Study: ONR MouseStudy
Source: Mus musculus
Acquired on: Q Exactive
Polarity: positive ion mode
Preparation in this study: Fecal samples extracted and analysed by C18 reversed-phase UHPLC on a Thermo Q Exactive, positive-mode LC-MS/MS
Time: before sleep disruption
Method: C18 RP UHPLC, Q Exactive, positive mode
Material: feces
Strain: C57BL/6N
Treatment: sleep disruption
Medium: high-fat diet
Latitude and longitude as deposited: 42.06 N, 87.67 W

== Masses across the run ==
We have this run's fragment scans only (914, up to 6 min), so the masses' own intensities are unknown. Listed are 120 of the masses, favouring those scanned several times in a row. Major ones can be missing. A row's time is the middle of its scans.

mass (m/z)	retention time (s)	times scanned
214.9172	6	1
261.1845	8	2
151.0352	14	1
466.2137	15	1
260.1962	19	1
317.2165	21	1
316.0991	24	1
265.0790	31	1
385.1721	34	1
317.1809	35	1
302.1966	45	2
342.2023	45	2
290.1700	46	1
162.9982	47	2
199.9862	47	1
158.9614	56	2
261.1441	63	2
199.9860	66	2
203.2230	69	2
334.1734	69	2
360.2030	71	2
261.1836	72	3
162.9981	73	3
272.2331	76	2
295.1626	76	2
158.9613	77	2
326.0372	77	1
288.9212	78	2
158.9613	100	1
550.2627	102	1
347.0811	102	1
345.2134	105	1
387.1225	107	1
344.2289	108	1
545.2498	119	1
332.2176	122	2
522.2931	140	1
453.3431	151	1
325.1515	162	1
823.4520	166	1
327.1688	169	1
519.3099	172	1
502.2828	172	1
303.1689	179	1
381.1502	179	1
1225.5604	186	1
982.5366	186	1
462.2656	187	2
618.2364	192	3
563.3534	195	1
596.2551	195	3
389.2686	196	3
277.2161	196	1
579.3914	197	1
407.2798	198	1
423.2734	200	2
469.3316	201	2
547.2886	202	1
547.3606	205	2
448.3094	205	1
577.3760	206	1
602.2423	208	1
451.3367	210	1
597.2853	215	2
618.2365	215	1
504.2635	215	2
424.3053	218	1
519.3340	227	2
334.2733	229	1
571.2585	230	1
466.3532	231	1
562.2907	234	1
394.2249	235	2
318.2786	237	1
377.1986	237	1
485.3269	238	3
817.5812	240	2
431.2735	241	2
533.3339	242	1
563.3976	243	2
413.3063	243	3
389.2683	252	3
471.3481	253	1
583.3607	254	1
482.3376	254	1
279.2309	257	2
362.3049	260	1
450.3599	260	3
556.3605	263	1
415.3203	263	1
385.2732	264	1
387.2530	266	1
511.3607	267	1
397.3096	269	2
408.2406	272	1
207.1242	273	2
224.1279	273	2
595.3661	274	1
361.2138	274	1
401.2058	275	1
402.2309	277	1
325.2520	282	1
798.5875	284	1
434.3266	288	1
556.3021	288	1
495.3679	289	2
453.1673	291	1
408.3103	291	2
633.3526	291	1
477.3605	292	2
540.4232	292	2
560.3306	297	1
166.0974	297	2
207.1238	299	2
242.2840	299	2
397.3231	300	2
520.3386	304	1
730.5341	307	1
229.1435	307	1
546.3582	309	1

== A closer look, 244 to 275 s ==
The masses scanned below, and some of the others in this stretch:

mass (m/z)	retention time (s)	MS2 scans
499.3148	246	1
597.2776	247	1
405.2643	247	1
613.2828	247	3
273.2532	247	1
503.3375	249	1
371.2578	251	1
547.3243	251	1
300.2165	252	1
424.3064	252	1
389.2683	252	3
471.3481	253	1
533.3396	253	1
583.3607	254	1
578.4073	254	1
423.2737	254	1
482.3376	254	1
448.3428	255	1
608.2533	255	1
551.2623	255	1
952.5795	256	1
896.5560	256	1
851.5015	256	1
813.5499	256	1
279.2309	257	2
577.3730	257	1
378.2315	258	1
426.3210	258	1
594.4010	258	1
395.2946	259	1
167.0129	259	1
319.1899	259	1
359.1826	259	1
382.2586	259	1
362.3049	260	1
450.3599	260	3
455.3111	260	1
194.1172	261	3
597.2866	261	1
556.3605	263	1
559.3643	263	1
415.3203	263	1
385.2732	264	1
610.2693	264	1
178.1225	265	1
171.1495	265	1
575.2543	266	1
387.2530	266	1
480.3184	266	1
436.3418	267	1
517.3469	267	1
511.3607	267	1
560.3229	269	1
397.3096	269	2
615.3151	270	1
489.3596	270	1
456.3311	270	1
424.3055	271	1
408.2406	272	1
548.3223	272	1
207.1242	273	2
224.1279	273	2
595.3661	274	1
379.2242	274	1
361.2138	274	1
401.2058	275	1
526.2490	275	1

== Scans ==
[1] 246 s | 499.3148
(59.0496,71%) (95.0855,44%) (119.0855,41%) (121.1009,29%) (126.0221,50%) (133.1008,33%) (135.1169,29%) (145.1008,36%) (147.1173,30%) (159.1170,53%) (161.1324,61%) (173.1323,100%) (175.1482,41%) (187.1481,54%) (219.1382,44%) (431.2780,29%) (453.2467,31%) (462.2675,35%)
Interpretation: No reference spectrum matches. Tentative formulas, best first: C29H43N2O5+, score 0.12. Small ions: 173.1323 C13H17+, 161.1324 C12H17+, 159.1170 C12H15+, 147.1173 C11H15+, 145.1008 C11H13+, 135.1169 C10H15+, 133.1008 C10H13+, 121.1009 C9H13+, 119.0855 C9H11+, 95.0855 C7H11+, 59.0496 C3H7O+.

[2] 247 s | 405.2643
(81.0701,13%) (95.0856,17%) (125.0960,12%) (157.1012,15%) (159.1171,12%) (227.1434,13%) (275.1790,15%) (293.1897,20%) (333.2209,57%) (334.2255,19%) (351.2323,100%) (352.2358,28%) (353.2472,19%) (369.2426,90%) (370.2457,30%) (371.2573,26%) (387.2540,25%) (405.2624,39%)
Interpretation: Likely formula C24H36O5 ([M+H]+, ion C24H37O5+). Confidence 0.80.
Chance of each structure for C24H36O5 [M+H]+:
  7beta-hydroxy-3,12-dioxo-5beta-cholan-24-oate, CC(CCC(=O)O)C1CCC2C3C(O)CC4CC(=O)CCC4(C)C3CC(=O)C12C: 12%
  3alpha,12alpha-Dihydroxy-6-oxo-5beta-chol-7-en-24-oic Acid, CC(CCC(=O)O)C1CCC2C3=CC(=O)C4CC(O)CCC4(C)C3CC(O)C21C: 4%
  something else: 84%
Fragment ions:
  m/z 81.0701 C6H9+
  m/z 95.0856 C7H11+
  m/z 125.0960 C8H13O+
  m/z 157.1012 C12H13+
  m/z 159.1171 C12H15+
  m/z 227.1434 C16H19O+ (C8H18O4 lost)
  m/z 275.1790 C21H23+
  m/z 293.1897 C21H25O+
  m/z 333.2209 C24H29O+
  m/z 351.2323 C24H31O2+ (3 H2O lost)
  m/z 369.2426 C24H33O3+ (2 H2O lost)
  m/z 387.2540 C24H35O4+ (H2O lost)
  m/z 405.2624 C24H37O5+ precursor

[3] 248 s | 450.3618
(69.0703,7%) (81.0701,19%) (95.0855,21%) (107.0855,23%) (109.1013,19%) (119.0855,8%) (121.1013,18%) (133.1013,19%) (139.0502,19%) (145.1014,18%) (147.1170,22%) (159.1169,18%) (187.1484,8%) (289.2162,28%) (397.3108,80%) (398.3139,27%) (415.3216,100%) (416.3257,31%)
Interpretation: Likely formula C27H44O4 ([M+NH4]+, ion C27H48NO4+). Confidence 0.86. Class: Steroids and steroid derivatives.
Chance of each structure for C27H44O4 [M+NH4]+:
  3beta,7alpha-Dihydroxy-5-cholestenoate, CC(CCCC(C)C1CCC2C3C(O)C=C4CC(O)CCC4(C)C3CCC12C)C(=O)O: 17%
  CC(CCCC(C)C1CCC2C3=CCC4CC(O)CCC4(C)C3CC(O)C21C)C(=O)O (in silico): 3%
  something else: 80%
Fragment ions:
  m/z 69.0703 C5H9+
  m/z 81.0701 C6H9+
  m/z 95.0855 C7H11+
  m/z 107.0855 C8H11+
  m/z 109.1013 C8H13+
  m/z 119.0855 C9H11+
  m/z 121.1013 C9H13+
  m/z 133.1013 C10H13+
  m/z 145.1014 C11H13+
  m/z 147.1170 C11H15+
  m/z 159.1169 C12H15+
  m/z 187.1484 C14H19+
  m/z 289.2162 C19H29O2+ (C8H19NO2 lost)
  m/z 397.3108 C27H41O2+ (2 H2O + NH3 lost)
  m/z 415.3216 C27H43O3+ (H2O + NH3 lost)

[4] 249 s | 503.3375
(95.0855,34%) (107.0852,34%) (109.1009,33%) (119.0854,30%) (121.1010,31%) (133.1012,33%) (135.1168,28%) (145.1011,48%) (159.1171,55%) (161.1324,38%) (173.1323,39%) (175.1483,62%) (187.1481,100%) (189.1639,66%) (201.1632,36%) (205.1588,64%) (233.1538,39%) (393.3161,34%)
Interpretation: Ion formula C30H47O6+; adduct and structure open. Another ion of the same compound would help confirm this. Confidence 0.96.
Fragment ions:
  m/z 95.0855 C7H11+
  m/z 107.0852 C8H11+
  m/z 109.1009 C8H13+
  m/z 119.0854 C9H11+
  m/z 121.1010 C9H13+
  m/z 133.1012 C10H13+
  m/z 135.1168 C10H15+
  m/z 145.1011 C11H13+
  m/z 159.1171 C12H15+
  m/z 161.1324 C12H17+
  m/z 173.1323 C13H17+
  m/z 175.1483 C13H19+
  m/z 187.1481 C14H19+
  m/z 189.1639 C14H21+
  m/z 201.1632 C15H21+
  m/z 205.1588 C14H21O+
  m/z 233.1538 C15H21O2+
  m/z 393.3161 C28H41O+ (C2H6O5 lost)

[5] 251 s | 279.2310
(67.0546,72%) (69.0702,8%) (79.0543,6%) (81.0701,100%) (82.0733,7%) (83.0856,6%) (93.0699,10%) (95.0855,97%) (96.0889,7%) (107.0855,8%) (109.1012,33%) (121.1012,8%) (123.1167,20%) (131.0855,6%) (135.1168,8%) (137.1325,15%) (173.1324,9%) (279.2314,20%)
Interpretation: Ion formula C18H31O2+; adduct and structure open. Confidence 1.00. Class: Fatty Acyls.
Fragment ions:
  m/z 67.0546 C5H7+
  m/z 69.0702 C5H9+
  m/z 79.0543 C6H7+
  m/z 81.0701 C6H9+ (C12H22O2 lost)
  m/z 83.0856 C6H11+ (C12H20O2 lost)
  m/z 93.0699 C7H9+ (C11H22O2 lost)
  m/z 95.0855 C7H11+ (C11H20O2 lost)
  m/z 107.0855 C8H11+ (C10H20O2 lost)
  m/z 109.1012 C8H13+ (C10H18O2 lost)
  m/z 121.1012 C9H13+ (C9H18O2 lost)
  m/z 123.1167 C9H15+ (C9H16O2 lost)
  m/z 131.0855 C10H11+
  m/z 135.1168 C10H15+ (C8H16O2 lost)
  m/z 137.1325 C10H17+ (C8H14O2 lost)
  m/z 279.2314 C18H31O2+ precursor

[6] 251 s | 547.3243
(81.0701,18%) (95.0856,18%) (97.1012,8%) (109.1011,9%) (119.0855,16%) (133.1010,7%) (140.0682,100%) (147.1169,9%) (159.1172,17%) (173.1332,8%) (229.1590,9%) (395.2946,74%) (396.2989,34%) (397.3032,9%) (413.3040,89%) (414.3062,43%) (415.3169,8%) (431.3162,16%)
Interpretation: Tentative composition C31H47O8+. Confidence 0.54.
Fragment ions:
  m/z 81.0701 C6H9+
  m/z 95.0856 C7H11+
  m/z 97.1012 C7H13+
  m/z 109.1011 C8H13+
  m/z 119.0855 C9H11+
  m/z 133.1010 C10H13+
  m/z 147.1169 C11H15+
  m/z 159.1172 C12H15+
  m/z 173.1332 C13H17+
  m/z 229.1590 C16H21O+
  m/z 395.2946 C27H39O2+ (C4H8O6 lost)
  m/z 413.3040 C27H41O3+ (C4H6O5 lost)
  m/z 431.3162 C27H43O4+ (C4H4O4 lost)

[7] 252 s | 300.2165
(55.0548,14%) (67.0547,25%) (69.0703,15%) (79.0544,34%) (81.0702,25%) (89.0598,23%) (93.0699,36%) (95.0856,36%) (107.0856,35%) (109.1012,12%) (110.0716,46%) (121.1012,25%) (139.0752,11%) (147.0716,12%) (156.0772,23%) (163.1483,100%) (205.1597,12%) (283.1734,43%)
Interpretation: Likely formula C16H26O4 ([M+NH4]+, ion C16H30NO4+). Confidence 0.96.
Fragment ions:
  m/z 55.0548 C4H7+
  m/z 67.0547 C5H7+
  m/z 69.0703 C5H9+
  m/z 79.0544 C6H7+
  m/z 81.0702 C6H9+
  m/z 93.0699 C7H9+
  m/z 95.0856 C7H11+
  m/z 107.0856 C8H11+ (C8H19NO4 lost)
  m/z 109.1012 C8H13+ (C8H17NO4 lost)
  m/z 121.1012 C9H13+ (C7H17NO4 lost)
  m/z 139.0752 C8H11O2+ (C8H19NO2 lost)
  m/z 163.1483 C12H19+ (C4H11NO4 lost)
  m/z 205.1597 C14H21O+

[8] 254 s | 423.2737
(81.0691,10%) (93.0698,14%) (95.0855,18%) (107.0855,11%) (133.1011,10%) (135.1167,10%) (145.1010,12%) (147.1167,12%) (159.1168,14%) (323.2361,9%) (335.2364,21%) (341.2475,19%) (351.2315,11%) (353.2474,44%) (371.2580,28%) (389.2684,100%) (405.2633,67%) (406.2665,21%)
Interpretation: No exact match. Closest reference: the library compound, CC(CCC(=O)OCC=CCO)C1CCC2C3C(=O)C(O)C4CC(O)CCC4(C)C3CCC12C ([M+H]+ 477.3211), shifted by -54.0470 (-C4H6). Formula C24H38O6, [M+H]+. The link is tentative.
Fragment ions:
  m/z 81.0691 C6H9+
  m/z 93.0698 C7H9+
  m/z 95.0855 C7H11+
  m/z 107.0855 C8H11+
  m/z 133.1011 C10H13+
  m/z 135.1167 C10H15+
  m/z 145.1010 C11H13+
  m/z 147.1167 C11H15+
  m/z 159.1168 C12H15+
  m/z 405.2633 C24H37O5+ (H2O lost)

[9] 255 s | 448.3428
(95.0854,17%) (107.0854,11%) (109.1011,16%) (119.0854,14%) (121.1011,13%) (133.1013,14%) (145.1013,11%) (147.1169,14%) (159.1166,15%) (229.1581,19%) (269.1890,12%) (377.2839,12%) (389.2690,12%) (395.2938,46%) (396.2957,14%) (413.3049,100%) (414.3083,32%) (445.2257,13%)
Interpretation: [M+NH4]+ of C27H42O4; a weak lead is CC(CCCC(C)C1CCC2C3C(O)CC4=CC(=O)CCC4(C)C3CCC12C)C(=O)O or something close to it. Confidence 0.57.
Chance of each structure for C27H42O4 [M+NH4]+:
  CC(CCCC(C)C1CCC2C3C(O)CC4=CC(=O)CCC4(C)C3CCC12C)C(=O)O: 27%
  something else: 73%
Fragment ions:
  m/z 95.0854 C7H11+
  m/z 107.0854 C8H11+
  m/z 109.1011 C8H13+
  m/z 119.0854 C9H11+
  m/z 121.1011 C9H13+
  m/z 133.1013 C10H13+
  m/z 145.1013 C11H13+
  m/z 147.1169 C11H15+
  m/z 159.1166 C12H15+
  m/z 229.1581 C16H21O+
  m/z 377.2839 C27H37O+
  m/z 389.2690 C24H37O4+ (C3H9N lost)
  m/z 395.2938 C27H39O2+ (2 H2O + NH3 lost)
  m/z 413.3049 C27H41O3+ (H2O + NH3 lost)

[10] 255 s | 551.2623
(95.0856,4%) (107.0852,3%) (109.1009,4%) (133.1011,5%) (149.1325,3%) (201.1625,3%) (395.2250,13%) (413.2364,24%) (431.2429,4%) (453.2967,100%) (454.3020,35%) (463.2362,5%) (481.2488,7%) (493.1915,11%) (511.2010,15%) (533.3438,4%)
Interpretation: Tentative composition C27H44NaO8S+. A better scan would help confirm this. Confidence 0.52.
Fragment ions:
  m/z 95.0856 C7H11+
  m/z 133.1011 C10H13+
  m/z 453.2967 C27H42NaO4+ (H2O4S lost)

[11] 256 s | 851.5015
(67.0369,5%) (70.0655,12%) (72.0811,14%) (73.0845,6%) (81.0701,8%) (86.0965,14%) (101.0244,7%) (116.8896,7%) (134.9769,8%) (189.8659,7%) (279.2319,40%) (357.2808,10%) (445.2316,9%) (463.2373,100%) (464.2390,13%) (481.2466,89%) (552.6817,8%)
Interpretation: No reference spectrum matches. No formula scored well. Small ions: 86.0965 C5H12N+, 81.0701 C6H9+, 72.0811 C4H10N+, 70.0655 C4H8N+.

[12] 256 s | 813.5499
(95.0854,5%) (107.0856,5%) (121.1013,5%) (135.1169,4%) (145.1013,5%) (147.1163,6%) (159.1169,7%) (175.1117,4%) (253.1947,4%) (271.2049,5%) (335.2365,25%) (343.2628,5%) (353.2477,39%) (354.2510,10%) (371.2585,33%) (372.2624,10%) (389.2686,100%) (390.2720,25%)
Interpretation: Ion formula C48H77O10+; adduct and structure open. Confidence 0.92. Class: Steroids and steroid derivatives.
Fragment ions:
  m/z 95.0854 C7H11+
  m/z 107.0856 C8H11+
  m/z 121.1013 C9H13+
  m/z 135.1169 C10H15+
  m/z 145.1013 C11H13+
  m/z 147.1163 C11H15+
  m/z 159.1169 C12H15+
  m/z 175.1117 C12H15O+
  m/z 253.1947 C19H25+
  m/z 271.2049 C19H27O+
  m/z 335.2365 C24H31O+
  m/z 343.2628 C23H35O2+
  m/z 353.2477 C24H33O2+
  m/z 371.2585 C24H35O3+
  m/z 389.2686 C24H37O4+

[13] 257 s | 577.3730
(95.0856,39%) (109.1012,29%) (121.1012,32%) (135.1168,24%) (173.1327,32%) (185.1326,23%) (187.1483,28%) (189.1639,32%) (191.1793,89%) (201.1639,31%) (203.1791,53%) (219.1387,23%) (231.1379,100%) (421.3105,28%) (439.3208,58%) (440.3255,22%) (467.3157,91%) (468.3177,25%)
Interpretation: Tentative composition C33H53O8+. Another ion of the same compound would help confirm this. Confidence 0.89.
Fragment ions:
  m/z 95.0856 C7H11+
  m/z 109.1012 C8H13+
  m/z 121.1012 C9H13+
  m/z 135.1168 C10H15+
  m/z 173.1327 C13H17+
  m/z 185.1326 C14H17+
  m/z 187.1483 C14H19+
  m/z 189.1639 C14H21+
  m/z 191.1793 C14H23+
  m/z 201.1639 C15H21+
  m/z 203.1791 C15H23+
  m/z 219.1387 C14H19O2+
  m/z 231.1379 C15H19O2+
  m/z 439.3208 C29H43O3+ (C4H10O5 lost)
  m/z 467.3157 C30H43O4+

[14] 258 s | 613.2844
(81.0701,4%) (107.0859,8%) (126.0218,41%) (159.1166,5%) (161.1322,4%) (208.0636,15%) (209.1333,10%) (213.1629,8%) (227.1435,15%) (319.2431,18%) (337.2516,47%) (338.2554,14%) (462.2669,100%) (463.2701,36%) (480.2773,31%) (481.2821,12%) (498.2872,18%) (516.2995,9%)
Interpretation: [M+NH4]+ of C26H45NO10S2; a weak lead is 3-Sulfocholyltaurine, CC(CCC(=O)NCCS(=O)(=O)O)C1CCC2C3C(O)CC4CC(OS(=O)(=O)O)CCC4(C)C3CC(O)C12C or something close to it. Confidence 0.52. Class: Steroids and steroid derivatives.
Chance of each structure for C26H45NO10S2 [M+NH4]+:
  3-Sulfocholyltaurine, CC(CCC(=O)NCCS(=O)(=O)O)C1CCC2C3C(O)CC4CC(OS(=O)(=O)O)CCC4(C)C3CC(O)C12C: 28%
  CC(CCC(=O)NCCS(=O)(=O)O)C1CCC2C3C(OS(=O)(=O)O)CC4CC(O)CCC4(C)C3CC(O)C12C: 14%
  CC(CCC(=O)NCCS(=O)(=O)O)C1CCC2C3C(O)CC4CC(O)CCC4(C)C3CC(OS(=O)(=O)O)C12C (in silico): 3%
  something else: 55%
Fragment ions:
  m/z 81.0701 C6H9+
  m/z 107.0859 C8H11+
  m/z 126.0218 C2H8NO3S+
  m/z 159.1166 C12H15+
  m/z 161.1322 C12H17+
  m/z 208.0636 C7H14NO4S+
  m/z 213.1629 C16H21+
  m/z 227.1435 C16H19O+
  m/z 462.2669 C22H40NO9+ (C4H9NOS2 lost)
  m/z 480.2773 C22H42NO10+ (C4H7NS2 lost)
  m/z 516.2995 C26H46NO7S+ (H3NO3S lost)

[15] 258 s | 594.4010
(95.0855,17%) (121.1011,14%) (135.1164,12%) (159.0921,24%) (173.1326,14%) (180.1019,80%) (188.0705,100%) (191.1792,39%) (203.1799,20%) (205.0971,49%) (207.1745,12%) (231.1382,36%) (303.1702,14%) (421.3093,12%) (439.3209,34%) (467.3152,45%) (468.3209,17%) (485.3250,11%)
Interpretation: Ion formula C33H56NO8+; adduct and structure open. Confidence 0.96.
Fragment ions:
  m/z 95.0855 C7H11+
  m/z 121.1011 C9H13+
  m/z 135.1164 C10H15+
  m/z 173.1326 C13H17+
  m/z 180.1019 C10H14NO2+
  m/z 188.0705 C11H10NO2+
  m/z 191.1792 C14H23+
  m/z 203.1799 C15H23+
  m/z 207.1745 C14H23O+
  m/z 231.1382 C15H19O2+
  m/z 467.3152 C30H43O4+
  m/z 485.3250 C30H45O5+

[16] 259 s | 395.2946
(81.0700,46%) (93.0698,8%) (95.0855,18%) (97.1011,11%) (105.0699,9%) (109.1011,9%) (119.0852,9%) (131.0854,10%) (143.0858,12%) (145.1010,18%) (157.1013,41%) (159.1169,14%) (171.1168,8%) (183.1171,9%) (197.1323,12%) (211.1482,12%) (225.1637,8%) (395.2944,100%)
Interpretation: Comes out with scan 9, and the two masses fit one molecule, C27H42O4, as [M+NH4]+ there and [M+H-2H2O]+ here. That would make the ion C27H39O2+.
Fragment ions:
  m/z 81.0700 C6H9+
  m/z 93.0698 C7H9+
  m/z 95.0855 C7H11+
  m/z 97.1011 C7H13+
  m/z 105.0699 C8H9+
  m/z 109.1011 C8H13+
  m/z 119.0852 C9H11+
  m/z 131.0854 C10H11+
  m/z 143.0858 C11H11+
  m/z 145.1010 C11H13+
  m/z 157.1013 C12H13+
  m/z 159.1169 C12H15+
  m/z 171.1168 C13H15+
  m/z 183.1171 C14H15+
  m/z 197.1323 C15H17+ (C12H22O2 lost)
  m/z 211.1482 C16H19+ (C11H20O2 lost)
  m/z 225.1637 C17H21+ (C10H18O2 lost)
  m/z 395.2944 C27H39O2+ precursor

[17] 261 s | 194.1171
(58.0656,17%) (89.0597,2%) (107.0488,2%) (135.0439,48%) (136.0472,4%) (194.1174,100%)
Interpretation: [M]+ of C11H16NO2; best candidate, uncertain: (4-carboxyphenyl)methyl-trimethylazanium, C[N+](C)(C)Cc1ccc(C(=O)O)cc1. Confidence 0.57.
Chance of each structure for C11H16NO2 [M]+:
  (4-carboxyphenyl)methyl-trimethylazanium, C[N+](C)(C)Cc1ccc(C(=O)O)cc1: 57%
  (3-carboxyphenyl)methyl-trimethylazanium, C[N+](C)(C)Cc1cccc(C(=O)O)c1: 6%
  something else: 37%
Fragment ions:
  m/z 58.0656 C3H8N+ (C8H8O2 lost)
  m/z 135.0439 C8H7O2+ (C3H9N lost)
  m/z 194.1174 C11H16NO2+ precursor

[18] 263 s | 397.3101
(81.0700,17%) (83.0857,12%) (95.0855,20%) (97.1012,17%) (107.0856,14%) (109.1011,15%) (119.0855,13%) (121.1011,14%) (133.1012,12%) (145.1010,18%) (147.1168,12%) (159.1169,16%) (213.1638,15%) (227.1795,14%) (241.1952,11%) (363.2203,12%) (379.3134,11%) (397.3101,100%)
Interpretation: Ion formula C27H41O2+; adduct and structure open. Confidence 1.00.
Chance of each structure for C27H44O4 [M+H-2H2O]+:
  3beta,7alpha-Dihydroxy-5-cholestenoate, CC(CCCC(C)C1CCC2C3C(O)C=C4CC(O)CCC4(C)C3CCC12C)C(=O)O: 14%
  something else: 86%
Fragment ions:
  m/z 81.0700 C6H9+
  m/z 83.0857 C6H11+
  m/z 95.0855 C7H11+
  m/z 97.1012 C7H13+
  m/z 107.0856 C8H11+
  m/z 109.1011 C8H13+
  m/z 119.0855 C9H11+
  m/z 121.1011 C9H13+
  m/z 133.1012 C10H13+
  m/z 145.1010 C11H13+
  m/z 147.1168 C11H15+
  m/z 159.1169 C12H15+
  m/z 213.1638 C16H21+ (C11H20O2 lost)
  m/z 227.1795 C17H23+ (C10H18O2 lost)
  m/z 241.1952 C18H25+ (C9H16O2 lost)
  m/z 397.3101 C27H41O2+ precursor

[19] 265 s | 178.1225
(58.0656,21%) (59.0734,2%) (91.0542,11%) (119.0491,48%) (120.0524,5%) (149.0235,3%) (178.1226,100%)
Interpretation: Ion formula C11H16NO+; adduct and structure open. Confidence 1.00. Class: Benzene and substituted derivatives.
Chance of each structure for C11H16NO [M]+:
  (3-formylphenyl)methyl-trimethylazanium, C[N+](C)(C)Cc1cccc(C=O)c1: 34%
  (2-formylphenyl)methyl-trimethylazanium, C[N+](C)(C)Cc1ccccc1C=O: 27%
  trimethyl(phenacyl)azanium, C[N+](C)(C)CC(=O)c1ccccc1: 16%
  (4-formylphenyl)methyl-trimethylazanium, C[N+](C)(C)Cc1ccc(C=O)cc1: 4%
  something else: 19%
Fragment ions:
  m/z 58.0656 C3H8N+ (C8H8O lost)
  m/z 91.0542 C7H7+ (C4H9NO lost)
  m/z 119.0491 C8H7O+ (C3H9N lost)
  m/z 178.1226 C11H16NO+ precursor

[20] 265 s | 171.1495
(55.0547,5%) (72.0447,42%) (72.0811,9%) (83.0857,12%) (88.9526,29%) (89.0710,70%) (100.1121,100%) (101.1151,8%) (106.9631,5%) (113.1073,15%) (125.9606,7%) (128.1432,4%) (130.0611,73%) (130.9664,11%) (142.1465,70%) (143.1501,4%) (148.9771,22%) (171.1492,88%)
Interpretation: Likely formula C9H18N2O ([M+H]+, ion C9H19N2O+). Confidence 0.94.
Fragment ions:
  m/z 55.0547 C4H7+ (C5H12N2O lost)
  m/z 72.0447 C3H6NO+ (C6H13N lost)
  m/z 72.0811 C4H10N+ (C5H9NO lost)
  m/z 83.0857 C6H11+ (C3H8N2O lost)
  m/z 89.0710 C3H9N2O+ (C6H10 lost)
  m/z 100.1121 C6H14N+ (C3H5NO lost)
  m/z 113.1073 C6H13N2+ (C3H6O lost)
  m/z 128.1432 C8H18N+ (HNCO lost)
  m/z 171.1492 C9H19N2O+ precursor

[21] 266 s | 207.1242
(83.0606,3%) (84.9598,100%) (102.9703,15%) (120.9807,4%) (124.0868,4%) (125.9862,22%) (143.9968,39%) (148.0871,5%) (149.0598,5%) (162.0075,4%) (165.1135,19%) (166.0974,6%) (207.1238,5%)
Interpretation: Tentative composition C10H15N4O+. This spectrum alone may not be enough to confirm it. Much of the strong signal is not assigned to this ion.

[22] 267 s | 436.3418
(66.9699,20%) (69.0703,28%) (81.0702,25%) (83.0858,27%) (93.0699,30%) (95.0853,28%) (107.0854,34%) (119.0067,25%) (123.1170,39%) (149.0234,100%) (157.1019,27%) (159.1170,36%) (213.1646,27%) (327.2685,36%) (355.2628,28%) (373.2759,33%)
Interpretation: Ion formula C26H46NO4+; adduct and structure open. Confidence 0.95.
Fragment ions:
  m/z 69.0703 C5H9+
  m/z 81.0702 C6H9+
  m/z 83.0858 C6H11+
  m/z 93.0699 C7H9+
  m/z 95.0853 C7H11+
  m/z 107.0854 C8H11+
  m/z 123.1170 C9H15+
  m/z 149.0234 C8H5O3+
  m/z 157.1019 C12H13+
  m/z 159.1170 C12H15+
  m/z 213.1646 C16H21+
  m/z 327.2685 C23H35O+
  m/z 355.2628 C24H35O2+
  m/z 373.2759 C24H37O3+

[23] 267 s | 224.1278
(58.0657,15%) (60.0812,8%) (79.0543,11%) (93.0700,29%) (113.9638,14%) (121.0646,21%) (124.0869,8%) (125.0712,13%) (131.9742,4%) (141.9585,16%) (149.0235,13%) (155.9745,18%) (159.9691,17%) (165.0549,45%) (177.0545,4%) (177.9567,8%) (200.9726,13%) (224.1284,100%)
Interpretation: Ion formula C12H18NO3+; adduct and structure open. Confidence 1.00.
Fragment ions:
  m/z 58.0657 C3H8N+ (C9H10O3 lost)
  m/z 60.0812 C3H10N+ (C9H8O3 lost)
  m/z 79.0543 C6H7+ (C6H11NO3 lost)
  m/z 93.0700 C7H9+ (C5H9NO3 lost)
  m/z 121.0646 C8H9O+ (C4H9NO2 lost)
  m/z 165.0549 C9H9O3+ (C3H9N lost)
  m/z 224.1284 C12H18NO3+ precursor

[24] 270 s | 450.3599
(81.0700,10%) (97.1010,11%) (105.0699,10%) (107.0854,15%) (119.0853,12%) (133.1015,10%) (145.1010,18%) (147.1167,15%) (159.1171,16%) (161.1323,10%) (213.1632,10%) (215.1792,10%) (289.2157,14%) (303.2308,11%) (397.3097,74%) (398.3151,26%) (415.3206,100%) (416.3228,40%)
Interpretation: Likely formula C27H44O4 ([M+NH4]+, ion C27H48NO4+). Confidence 0.88. Class: Steroids and steroid derivatives.
Chance of each structure for C27H44O4 [M+NH4]+:
  3beta,7alpha-Dihydroxy-5-cholestenoate, CC(CCCC(C)C1CCC2C3C(O)C=C4CC(O)CCC4(C)C3CCC12C)C(=O)O: 17%
  CC(CCCC(C)C1CCC2C3=CCC4CC(O)CCC4(C)C3CC(O)C21C)C(=O)O (in silico): 3%
  something else: 80%
Fragment ions:
  m/z 81.0700 C6H9+
  m/z 97.1010 C7H13+
  m/z 105.0699 C8H9+
  m/z 107.0854 C8H11+
  m/z 119.0853 C9H11+
  m/z 133.1015 C10H13+
  m/z 145.1010 C11H13+
  m/z 147.1167 C11H15+
  m/z 159.1171 C12H15+
  m/z 161.1323 C12H17+
  m/z 213.1632 C16H21+
  m/z 215.1792 C16H23+
  m/z 289.2157 C19H29O2+ (C8H19NO2 lost)
  m/z 303.2308 C20H31O2+ (C7H17NO2 lost)
  m/z 397.3097 C27H41O2+ (2 H2O + NH3 lost)
  m/z 415.3206 C27H43O3+ (H2O + NH3 lost)

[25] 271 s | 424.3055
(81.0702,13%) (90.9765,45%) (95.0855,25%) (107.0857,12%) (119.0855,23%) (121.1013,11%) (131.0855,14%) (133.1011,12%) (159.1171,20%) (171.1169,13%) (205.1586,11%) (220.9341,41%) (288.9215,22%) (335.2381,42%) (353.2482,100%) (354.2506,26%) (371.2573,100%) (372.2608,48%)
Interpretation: Likely 3-alpha-7-beta-12-keto, CC(CCC(=O)O)C1CCC2C3C(O)CC4CC(O)CCC4(C)C3CC(=O)C12C or a close isomer (C24H38O5, [M+NH4]+). Confidence 0.83.
Chance of each structure for C24H38O5 [M+NH4]+:
  3-alpha-7-beta-12-keto, CC(CCC(=O)O)C1CCC2C3C(O)CC4CC(O)CCC4(C)C3CC(=O)C12C: 39%
  6beta,12alpha-Dihydroxy-3-oxo-5beta-cholan-24-oic Acid, CC(CCC(=O)O)C1CCC2C3CC(O)C4CC(=O)CCC4(C)C3CC(O)C12C: 8%
  CC(CCC(=O)O)C1CCC2C3CCC4CC(O)CC(=O)C4(C)C3CC(O)C12C: 8%
  CC(CCC(=O)O)C1CCC2C3C(O)C(=O)C4CC(O)CCC4(C)C3CCC12C: 5%
  CC(CCC(=O)O)C1CCC2C3C(CCC12C)C1(C)CCC(O)CC1(O)C3C=O: 4%
  something else: 36%
Fragment ions:
  m/z 81.0702 C6H9+
  m/z 95.0855 C7H11+
  m/z 107.0857 C8H11+
  m/z 119.0855 C9H11+
  m/z 121.1013 C9H13+
  m/z 131.0855 C10H11+
  m/z 133.1011 C10H13+
  m/z 159.1171 C12H15+
  m/z 171.1169 C13H15+
  m/z 205.1586 C14H21O+
  m/z 335.2381 C24H31O+
  m/z 353.2482 C24H33O2+
  m/z 371.2573 C24H35O3+ (2 H2O + NH3 lost)

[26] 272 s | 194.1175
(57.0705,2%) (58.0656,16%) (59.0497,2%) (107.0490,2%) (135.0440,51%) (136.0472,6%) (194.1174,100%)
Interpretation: [M]+ of C11H16NO2; a weak lead is (4-carboxyphenyl)methyl-trimethylazanium, C[N+](C)(C)Cc1ccc(C(=O)O)cc1 or something close to it. Confidence 0.52.
Chance of each structure for C11H16NO2 [M]+:
  (4-carboxyphenyl)methyl-trimethylazanium, C[N+](C)(C)Cc1ccc(C(=O)O)cc1: 34%
  (3-carboxyphenyl)methyl-trimethylazanium, C[N+](C)(C)Cc1cccc(C(=O)O)c1: 6%
  something else: 60%
Fragment ions:
  m/z 58.0656 C3H8N+ (C8H8O2 lost)
  m/z 107.0490 C7H7O+ (C4H9NO lost)
  m/z 135.0440 C8H7O2+ (C3H9N lost)
  m/z 194.1174 C11H16NO2+ precursor

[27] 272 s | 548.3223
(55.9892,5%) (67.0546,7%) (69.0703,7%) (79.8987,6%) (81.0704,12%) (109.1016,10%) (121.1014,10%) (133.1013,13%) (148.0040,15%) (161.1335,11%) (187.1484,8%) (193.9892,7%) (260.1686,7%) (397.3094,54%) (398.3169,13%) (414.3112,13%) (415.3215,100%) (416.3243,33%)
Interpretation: Tentative composition C27H50NO8S+. A better scan would help confirm this. Confidence 0.52.
Fragment ions:
  m/z 67.0546 C5H7+
  m/z 69.0703 C5H9+
  m/z 81.0704 C6H9+
  m/z 109.1016 C8H13+
  m/z 121.1014 C9H13+
  m/z 133.1013 C10H13+
  m/z 161.1335 C12H17+
  m/z 187.1484 C14H19+
  m/z 260.1686 C13H26NO2S+
  m/z 415.3215 C24H47O3S+ (C3H3NO5 lost)

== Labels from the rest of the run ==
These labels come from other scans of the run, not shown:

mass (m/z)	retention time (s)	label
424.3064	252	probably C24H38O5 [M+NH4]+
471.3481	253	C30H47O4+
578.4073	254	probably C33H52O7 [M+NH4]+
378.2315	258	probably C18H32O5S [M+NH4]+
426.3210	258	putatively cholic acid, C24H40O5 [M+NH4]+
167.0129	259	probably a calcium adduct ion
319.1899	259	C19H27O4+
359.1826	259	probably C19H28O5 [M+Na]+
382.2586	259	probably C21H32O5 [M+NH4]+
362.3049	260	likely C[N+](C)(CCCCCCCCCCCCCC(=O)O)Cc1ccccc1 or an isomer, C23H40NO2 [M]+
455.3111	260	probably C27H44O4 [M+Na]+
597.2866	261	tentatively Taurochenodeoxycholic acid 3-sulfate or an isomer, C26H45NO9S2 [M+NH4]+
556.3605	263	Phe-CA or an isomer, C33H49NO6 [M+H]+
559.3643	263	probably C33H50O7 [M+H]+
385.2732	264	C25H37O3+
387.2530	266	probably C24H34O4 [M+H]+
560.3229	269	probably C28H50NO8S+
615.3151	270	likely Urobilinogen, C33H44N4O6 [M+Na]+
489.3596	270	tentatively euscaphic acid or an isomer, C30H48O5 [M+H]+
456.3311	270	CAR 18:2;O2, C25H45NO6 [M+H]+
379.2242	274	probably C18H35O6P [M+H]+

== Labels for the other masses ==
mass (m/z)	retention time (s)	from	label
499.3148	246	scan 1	unlabelled
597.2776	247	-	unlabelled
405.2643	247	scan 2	probably C24H36O5 [M+H]+
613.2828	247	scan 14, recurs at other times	tentatively 3-Sulfocholyltaurine or an isomer, C26H45NO10S2 [M+NH4]+ (perhaps background, or a peak's tail)
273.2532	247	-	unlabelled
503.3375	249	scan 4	probably C30H47O6+
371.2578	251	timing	probably [M+H-2H2O]+ of the molecule that gives 424.3064 (C24H38O5)
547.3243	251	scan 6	tentatively C31H47O8+
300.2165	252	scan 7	probably C16H26O4 [M+NH4]+
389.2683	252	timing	probably [M+H-H2O]+ of the molecule that gives 424.3064 (C24H38O5)
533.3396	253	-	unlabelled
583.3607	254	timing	probably [M+Na]+ of the molecule that gives 578.4073 (C33H52O7)
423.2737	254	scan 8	probably C24H38O6 [M+H]+
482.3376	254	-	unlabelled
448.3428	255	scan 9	tentatively CC(CCCC(C)C1CCC2C3C(O)CC4=CC(=O)CCC4(C)C3CCC12C)C(=O)O or an isomer, C27H42O4 [M+NH4]+
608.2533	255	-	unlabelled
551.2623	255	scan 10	tentatively C27H44NaO8S+
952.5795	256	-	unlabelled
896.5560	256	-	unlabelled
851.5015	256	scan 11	unlabelled
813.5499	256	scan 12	C48H77O10+
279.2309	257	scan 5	C18H31O2+
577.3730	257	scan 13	tentatively C33H53O8+
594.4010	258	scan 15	C33H56NO8+
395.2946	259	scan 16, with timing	probably [M+H-2H2O]+ of the molecule that gives 448.3428 (C27H42O4)
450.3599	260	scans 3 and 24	probably C27H44O4 [M+NH4]+
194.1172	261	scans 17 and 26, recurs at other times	tentatively (4-carboxyphenyl)methyl-trimethylazanium, C11H16NO2 [M]+, usually a lab contaminant (perhaps background, or a peak's tail)
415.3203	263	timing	probably [M+H-H2O]+ of the molecule that gives 450.3599 (C27H44O4)
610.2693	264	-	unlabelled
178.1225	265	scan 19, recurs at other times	C11H16NO+ (perhaps background, or a peak's tail)
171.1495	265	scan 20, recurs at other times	probably C9H18N2O [M+H]+ (perhaps background, or a peak's tail)
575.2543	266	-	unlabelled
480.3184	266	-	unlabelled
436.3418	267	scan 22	C26H46NO4+
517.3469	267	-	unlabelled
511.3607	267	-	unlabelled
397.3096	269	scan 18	C27H41O2+
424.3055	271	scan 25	likely 3-alpha-7-beta-12-keto or an isomer, C24H38O5 [M+NH4]+
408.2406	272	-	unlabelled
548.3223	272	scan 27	tentatively C27H50NO8S+
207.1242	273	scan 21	tentatively C10H15N4O+ (the spectrum may be mixed)
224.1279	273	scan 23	C12H18NO3+
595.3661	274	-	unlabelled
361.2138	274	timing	probably [M+H-H2O]+ of the molecule that gives 379.2242 (C18H35O6P)
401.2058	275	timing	probably [M+Na]+ of the molecule that gives 379.2242 (C18H35O6P)
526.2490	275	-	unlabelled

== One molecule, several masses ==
- At 252 s, 3 masses probably come from one molecule, C24H38O5: 424.3064 [M+NH4]+, 389.2683 [M+H-H2O]+ and 371.2578 [M+H-2H2O]+.
- At 254 s, 2 masses probably come from one molecule, C33H52O7: 578.4073 [M+NH4]+ and 583.3607 [M+Na]+.
- At 255 s, 2 masses probably come from one molecule, tentatively CC(CCCC(C)C1CCC2C3C(O)CC4=CC(=O)CCC4(C)C3CCC12C)C(=O)O or an isomer (C27H42O4): 448.3428 [M+NH4]+ and 395.2946 [M+H-2H2O]+.
- At 260 s, 2 masses probably come from one molecule, C27H44O4: 450.3599 [M+NH4]+ and 415.3203 [M+H-H2O]+.
- At 274 s, 3 masses probably come from one molecule, C18H35O6P: 379.2242 [M+H]+, 401.2058 [M+Na]+ and 361.2138 [M+H-H2O]+.